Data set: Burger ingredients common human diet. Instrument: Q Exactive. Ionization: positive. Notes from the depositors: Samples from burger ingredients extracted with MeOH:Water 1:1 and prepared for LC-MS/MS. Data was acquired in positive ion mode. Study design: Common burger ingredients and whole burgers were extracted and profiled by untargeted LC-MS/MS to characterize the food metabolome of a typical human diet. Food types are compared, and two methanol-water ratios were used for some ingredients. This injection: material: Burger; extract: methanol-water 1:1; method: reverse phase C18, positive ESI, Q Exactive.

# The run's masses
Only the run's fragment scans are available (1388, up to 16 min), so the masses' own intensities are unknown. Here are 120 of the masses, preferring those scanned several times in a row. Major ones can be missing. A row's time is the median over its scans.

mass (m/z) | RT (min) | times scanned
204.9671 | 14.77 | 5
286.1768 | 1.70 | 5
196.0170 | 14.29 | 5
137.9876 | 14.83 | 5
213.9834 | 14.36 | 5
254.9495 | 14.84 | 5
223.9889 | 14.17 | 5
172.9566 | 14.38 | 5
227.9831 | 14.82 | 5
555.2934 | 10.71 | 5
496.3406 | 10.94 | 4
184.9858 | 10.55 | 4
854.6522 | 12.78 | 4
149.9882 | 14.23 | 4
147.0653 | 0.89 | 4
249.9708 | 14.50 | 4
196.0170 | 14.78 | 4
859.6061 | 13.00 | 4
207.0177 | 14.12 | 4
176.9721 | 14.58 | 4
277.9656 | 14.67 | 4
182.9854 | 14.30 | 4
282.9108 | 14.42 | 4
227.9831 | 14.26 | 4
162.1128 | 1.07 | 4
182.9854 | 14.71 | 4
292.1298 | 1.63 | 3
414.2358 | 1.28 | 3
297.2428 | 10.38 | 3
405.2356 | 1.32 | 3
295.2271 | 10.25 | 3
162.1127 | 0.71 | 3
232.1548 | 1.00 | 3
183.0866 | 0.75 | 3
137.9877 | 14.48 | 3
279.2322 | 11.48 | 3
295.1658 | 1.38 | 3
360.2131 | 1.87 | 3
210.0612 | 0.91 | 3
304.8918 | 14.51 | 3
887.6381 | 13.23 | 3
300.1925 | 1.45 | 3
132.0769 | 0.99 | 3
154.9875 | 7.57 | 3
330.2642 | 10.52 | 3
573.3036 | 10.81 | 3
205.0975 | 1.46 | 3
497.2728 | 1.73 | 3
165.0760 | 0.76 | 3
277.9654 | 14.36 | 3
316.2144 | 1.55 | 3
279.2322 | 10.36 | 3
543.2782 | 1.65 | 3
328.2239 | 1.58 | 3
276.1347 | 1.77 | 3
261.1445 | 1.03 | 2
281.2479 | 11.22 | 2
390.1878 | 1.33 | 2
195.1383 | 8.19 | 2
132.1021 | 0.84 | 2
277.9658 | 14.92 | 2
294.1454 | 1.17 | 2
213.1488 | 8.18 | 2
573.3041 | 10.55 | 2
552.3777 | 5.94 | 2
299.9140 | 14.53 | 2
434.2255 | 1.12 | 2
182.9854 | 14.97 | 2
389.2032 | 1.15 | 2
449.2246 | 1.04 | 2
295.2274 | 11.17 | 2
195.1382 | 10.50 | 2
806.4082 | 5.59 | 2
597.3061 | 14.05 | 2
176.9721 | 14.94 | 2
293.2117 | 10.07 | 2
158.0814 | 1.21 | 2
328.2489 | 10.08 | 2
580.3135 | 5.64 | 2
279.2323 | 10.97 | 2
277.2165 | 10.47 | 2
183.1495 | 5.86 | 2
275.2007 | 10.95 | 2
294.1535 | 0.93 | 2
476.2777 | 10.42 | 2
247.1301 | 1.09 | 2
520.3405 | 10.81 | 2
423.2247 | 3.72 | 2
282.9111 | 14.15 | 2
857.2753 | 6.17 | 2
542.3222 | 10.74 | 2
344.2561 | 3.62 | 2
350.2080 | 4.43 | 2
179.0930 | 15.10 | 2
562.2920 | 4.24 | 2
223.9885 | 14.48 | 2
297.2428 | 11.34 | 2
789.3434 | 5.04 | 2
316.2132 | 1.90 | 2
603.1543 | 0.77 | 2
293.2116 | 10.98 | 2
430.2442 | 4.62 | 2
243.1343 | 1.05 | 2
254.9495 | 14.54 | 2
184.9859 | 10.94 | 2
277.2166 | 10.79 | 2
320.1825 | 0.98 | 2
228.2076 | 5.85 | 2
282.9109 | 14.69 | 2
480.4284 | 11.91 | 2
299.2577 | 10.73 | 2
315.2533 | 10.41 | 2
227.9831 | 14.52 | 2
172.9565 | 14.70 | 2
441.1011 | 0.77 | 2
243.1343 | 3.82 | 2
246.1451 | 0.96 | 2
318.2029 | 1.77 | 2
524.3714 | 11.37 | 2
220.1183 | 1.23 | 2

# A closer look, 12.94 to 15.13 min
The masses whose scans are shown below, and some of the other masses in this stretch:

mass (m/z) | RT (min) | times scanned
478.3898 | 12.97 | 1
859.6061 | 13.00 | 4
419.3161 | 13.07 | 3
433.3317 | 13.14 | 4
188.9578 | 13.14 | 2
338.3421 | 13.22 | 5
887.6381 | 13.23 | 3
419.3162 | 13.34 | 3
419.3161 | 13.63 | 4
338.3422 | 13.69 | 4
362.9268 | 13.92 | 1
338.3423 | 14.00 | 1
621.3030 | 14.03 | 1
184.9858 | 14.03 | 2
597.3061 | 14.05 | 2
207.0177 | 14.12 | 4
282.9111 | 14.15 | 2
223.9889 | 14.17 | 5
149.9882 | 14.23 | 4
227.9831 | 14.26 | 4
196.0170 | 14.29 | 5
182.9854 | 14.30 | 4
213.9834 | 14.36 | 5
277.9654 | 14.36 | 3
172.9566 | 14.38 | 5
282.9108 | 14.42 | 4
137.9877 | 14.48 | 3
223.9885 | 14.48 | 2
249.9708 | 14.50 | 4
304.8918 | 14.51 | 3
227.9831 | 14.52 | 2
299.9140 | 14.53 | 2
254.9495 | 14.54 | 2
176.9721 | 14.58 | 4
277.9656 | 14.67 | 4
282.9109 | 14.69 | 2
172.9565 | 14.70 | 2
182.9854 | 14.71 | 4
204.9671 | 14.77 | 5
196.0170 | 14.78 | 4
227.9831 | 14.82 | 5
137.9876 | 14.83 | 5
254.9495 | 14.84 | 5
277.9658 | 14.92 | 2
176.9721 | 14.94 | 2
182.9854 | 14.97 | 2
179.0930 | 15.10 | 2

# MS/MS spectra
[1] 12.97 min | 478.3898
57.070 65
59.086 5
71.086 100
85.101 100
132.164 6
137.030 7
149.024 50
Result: Ion formula C29H52NO4+; adduct and structure open. Likely class: Benzene and substituted derivatives.
Peak assignments: 149.024 C8H5O3+ | 85.101 C6H13+ | 71.086 C5H11+ | 59.086 C4H11+ | 57.070 C4H9+

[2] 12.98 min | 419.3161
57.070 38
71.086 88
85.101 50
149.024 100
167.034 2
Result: Formula C26H42O4 ([M+H]+), rings plus double bonds: 6. No structure assigned.
Peak assignments: 149.024 C8H5O3+ | 85.101 C6H13+ | 71.086 C5H11+ | 57.070 C4H9+

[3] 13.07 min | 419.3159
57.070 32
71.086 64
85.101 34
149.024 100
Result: Formula only (level 4): C26H42O4, [M+H]+.
Peak assignments: 149.024 C8H5O3+ | 85.101 C6H13+ | 71.086 C5H11+ | 57.070 C4H9+

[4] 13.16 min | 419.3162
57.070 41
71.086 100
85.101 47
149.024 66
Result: C26H43O4+ fits the precursor's mass; [M+H]+ of C26H42O4. Structure not assigned.
Peak assignments: 149.024 C8H5O3+ | 85.101 C6H13+ | 71.086 C5H11+ | 57.070 C4H9+

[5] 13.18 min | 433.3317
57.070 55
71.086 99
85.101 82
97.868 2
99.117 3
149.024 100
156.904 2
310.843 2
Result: Ion formula C27H45O4+; adduct and structure open. Likely class: Benzene and substituted derivatives.
Peak assignments: 149.024 C8H5O3+ | 85.101 C6H13+ | 71.086 C5H11+ | 57.070 C4H9+

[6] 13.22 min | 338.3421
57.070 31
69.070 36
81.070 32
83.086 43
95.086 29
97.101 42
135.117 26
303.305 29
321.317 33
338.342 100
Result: FA 22:1 amide, C22H43NO, [M+H]+ (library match). (fatty acid amide).
Peak assignments: 338.342 C22H44NO+ (precursor) | 303.305 C22H39+ | 135.117 C10H15+ | 97.101 C7H13+ | 95.086 C7H11+ | 83.086 C6H11+ | 81.070 C6H9+ | 69.070 C5H9+ | 57.070 C4H9+

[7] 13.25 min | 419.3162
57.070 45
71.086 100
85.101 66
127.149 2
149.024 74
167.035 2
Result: Level 4: C26H42O4 | [M+H]+.
Peak assignments: 149.024 C8H5O3+ | 85.101 C6H13+ | 71.086 C5H11+ | 57.070 C4H9+

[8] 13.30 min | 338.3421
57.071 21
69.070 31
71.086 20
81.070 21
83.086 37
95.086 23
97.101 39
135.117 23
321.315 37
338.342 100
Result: C22H43NO, seen as [M+H]+: FA 22:1 amide. Double-bond position and branching are not determined. Class: fatty acid amide.
Peak assignments: 338.342 C22H44NO+ (precursor) | 321.315 C22H41O+ | 135.117 C10H15+ | 97.101 C7H13+ | 95.086 C7H11+ | 83.086 C6H11+ | 81.070 C6H9+ | 71.086 C5H11+ | 69.070 C5H9+ | 57.071 C4H9+

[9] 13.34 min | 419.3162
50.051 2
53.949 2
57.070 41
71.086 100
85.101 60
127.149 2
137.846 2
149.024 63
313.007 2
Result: Ion C26H43O4+; neutral C26H42O4, RDBE 6; structure open.
Peak assignments: 149.024 C8H5O3+ | 85.101 C6H13+ | 71.086 C5H11+ | 57.070 C4H9+

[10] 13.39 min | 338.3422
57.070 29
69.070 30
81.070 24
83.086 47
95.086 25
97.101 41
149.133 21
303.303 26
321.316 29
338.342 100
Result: [M+H]+ of FA 22:1 amide, C22H43NO; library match, given at the level the spectrum supports. (fatty acid amide).
Peak assignments: 338.342 C22H44NO+ (precursor) | 321.316 C22H41O+ | 149.133 C11H17+ | 97.101 C7H13+ | 95.086 C7H11+ | 83.086 C6H11+ | 81.070 C6H9+ | 69.070 C5H9+ | 57.070 C4H9+

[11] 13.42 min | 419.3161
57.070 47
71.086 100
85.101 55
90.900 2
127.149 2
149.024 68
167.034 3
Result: Level 4: C26H42O4 | [M+H]+.
Peak assignments: 149.024 C8H5O3+ | 85.101 C6H13+ | 71.086 C5H11+ | 57.070 C4H9+

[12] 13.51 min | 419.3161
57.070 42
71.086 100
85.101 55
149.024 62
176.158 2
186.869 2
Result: Ion C26H43O4+; neutral C26H42O4, RDBE 6; structure open.
Peak assignments: 149.024 C8H5O3+ | 85.101 C6H13+ | 71.086 C5H11+ | 57.070 C4H9+

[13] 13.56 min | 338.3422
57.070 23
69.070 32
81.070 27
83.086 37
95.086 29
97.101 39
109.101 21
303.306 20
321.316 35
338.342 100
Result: C22H43NO, seen as [M+H]+: FA 22:1 amide. Belongs to fatty acid amide.
Peak assignments: 338.342 C22H44NO+ (precursor) | 321.316 C22H41O+ | 303.306 C22H39+ | 109.101 C8H13+ | 97.101 C7H13+ | 95.086 C7H11+ | 83.086 C6H11+ | 81.070 C6H9+ | 69.070 C5H9+ | 57.070 C4H9+

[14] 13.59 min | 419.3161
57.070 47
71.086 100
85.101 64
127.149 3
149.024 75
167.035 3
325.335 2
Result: Formula C26H42O4 ([M+H]+), rings plus double bonds: 6. No structure assigned.
Peak assignments: 149.024 C8H5O3+ | 85.101 C6H13+ | 71.086 C5H11+ | 57.070 C4H9+

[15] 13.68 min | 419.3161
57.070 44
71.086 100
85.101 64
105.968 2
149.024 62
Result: Ion C26H43O4+; neutral C26H42O4, RDBE 6; structure open.
Peak assignments: 149.024 C8H5O3+ | 85.101 C6H13+ | 71.086 C5H11+ | 57.070 C4H9+

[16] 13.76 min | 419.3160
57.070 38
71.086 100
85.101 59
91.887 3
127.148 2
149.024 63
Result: C26H43O4+ fits the precursor's mass; [M+H]+ of C26H42O4. Structure not assigned.
Peak assignments: 149.024 C8H5O3+ | 85.101 C6H13+ | 71.086 C5H11+ | 57.070 C4H9+

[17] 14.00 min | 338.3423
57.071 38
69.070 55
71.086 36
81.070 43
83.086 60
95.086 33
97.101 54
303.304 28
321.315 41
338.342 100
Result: Lipid FA 22:1 amide (C22H43NO, [M+H]+), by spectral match. Class: fatty acid amide.
Peak assignments: 338.342 C22H44NO+ (precursor) | 321.315 C22H41O+ | 303.304 C22H39+ | 97.101 C7H13+ | 95.086 C7H11+ | 83.086 C6H11+ | 81.070 C6H9+ | 71.086 C5H11+ | 69.070 C5H9+ | 57.071 C4H9+

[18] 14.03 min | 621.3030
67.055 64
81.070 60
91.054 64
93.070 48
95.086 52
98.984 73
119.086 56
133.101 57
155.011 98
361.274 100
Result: [M+H]+ of LPI 20:4, C29H49O12P.
Peak assignments: 361.274 C23H37O3+ | 155.011 C3H8O5P+ | 133.101 C10H13+ | 119.086 C9H11+ | 98.984 H4O4P+ | 95.086 C7H11+ | 93.070 C7H9+ | 91.054 C7H7+ | 81.070 C6H9+ | 67.055 C5H7+

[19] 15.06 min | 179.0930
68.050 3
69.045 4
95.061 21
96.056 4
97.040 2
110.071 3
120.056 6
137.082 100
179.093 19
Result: Ion formula C8H11N4O+; adduct and structure open.
Peak assignments: 179.093 C8H11N4O+ (precursor) | 137.082 C6H9N4+ | 120.056 C6H6N3+ | 96.056 C4H6N3+ | 95.061 C5H7N2+ | 69.045 C3H5N2+

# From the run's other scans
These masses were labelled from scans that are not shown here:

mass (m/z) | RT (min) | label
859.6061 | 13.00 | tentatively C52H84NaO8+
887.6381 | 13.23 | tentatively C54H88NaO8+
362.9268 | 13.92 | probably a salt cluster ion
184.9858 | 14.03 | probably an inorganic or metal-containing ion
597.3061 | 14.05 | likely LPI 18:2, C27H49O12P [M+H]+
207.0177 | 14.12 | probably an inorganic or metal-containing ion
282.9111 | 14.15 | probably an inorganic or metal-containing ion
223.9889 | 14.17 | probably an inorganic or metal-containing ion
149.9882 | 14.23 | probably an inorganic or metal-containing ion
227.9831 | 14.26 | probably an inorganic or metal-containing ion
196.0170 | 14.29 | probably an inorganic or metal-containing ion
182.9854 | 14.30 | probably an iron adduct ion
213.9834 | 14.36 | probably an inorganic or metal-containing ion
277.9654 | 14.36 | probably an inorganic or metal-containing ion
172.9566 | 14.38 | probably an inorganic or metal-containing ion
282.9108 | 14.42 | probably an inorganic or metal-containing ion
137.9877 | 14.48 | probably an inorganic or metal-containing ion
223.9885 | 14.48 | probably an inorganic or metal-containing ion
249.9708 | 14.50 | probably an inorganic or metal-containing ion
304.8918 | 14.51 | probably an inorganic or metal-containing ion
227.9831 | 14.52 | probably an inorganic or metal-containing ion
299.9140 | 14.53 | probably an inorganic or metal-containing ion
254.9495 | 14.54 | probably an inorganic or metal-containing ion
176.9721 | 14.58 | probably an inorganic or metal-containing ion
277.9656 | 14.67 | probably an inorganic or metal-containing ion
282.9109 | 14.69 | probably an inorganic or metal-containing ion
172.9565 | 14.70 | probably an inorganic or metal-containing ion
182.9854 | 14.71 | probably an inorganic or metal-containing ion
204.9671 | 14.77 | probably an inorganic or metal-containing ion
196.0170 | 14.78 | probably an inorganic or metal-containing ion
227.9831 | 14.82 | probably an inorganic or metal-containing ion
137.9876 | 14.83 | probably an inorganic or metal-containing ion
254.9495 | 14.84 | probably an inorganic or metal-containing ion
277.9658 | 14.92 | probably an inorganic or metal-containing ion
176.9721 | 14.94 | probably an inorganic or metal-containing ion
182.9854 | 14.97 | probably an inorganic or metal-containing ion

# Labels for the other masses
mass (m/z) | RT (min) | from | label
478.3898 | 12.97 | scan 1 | C29H52NO4+
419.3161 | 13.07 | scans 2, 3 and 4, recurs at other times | probably C26H42O4 [M+H]+ (perhaps background, or a peak's tail)
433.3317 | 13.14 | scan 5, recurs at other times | C27H45O4+ (perhaps background, or a peak's tail)
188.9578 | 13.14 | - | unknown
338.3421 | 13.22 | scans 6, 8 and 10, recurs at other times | putatively FA 22:1 amide, C22H43NO [M+H]+, usually a lab contaminant (perhaps background, or a peak's tail)
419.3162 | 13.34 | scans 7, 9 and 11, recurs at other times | probably C26H42O4 [M+H]+ (perhaps background, or a peak's tail)
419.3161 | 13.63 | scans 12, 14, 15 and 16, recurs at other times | probably C26H42O4 [M+H]+ (perhaps background, or a peak's tail)
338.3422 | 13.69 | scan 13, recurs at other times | putatively FA 22:1 amide, C22H43NO [M+H]+, usually a lab contaminant (perhaps background, or a peak's tail)
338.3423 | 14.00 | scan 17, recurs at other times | putatively FA 22:1 amide, C22H43NO [M+H]+, usually a lab contaminant (perhaps background, or a peak's tail)
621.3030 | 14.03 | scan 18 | LPI 20:4, C29H49O12P [M+H]+
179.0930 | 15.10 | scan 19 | C8H11N4O+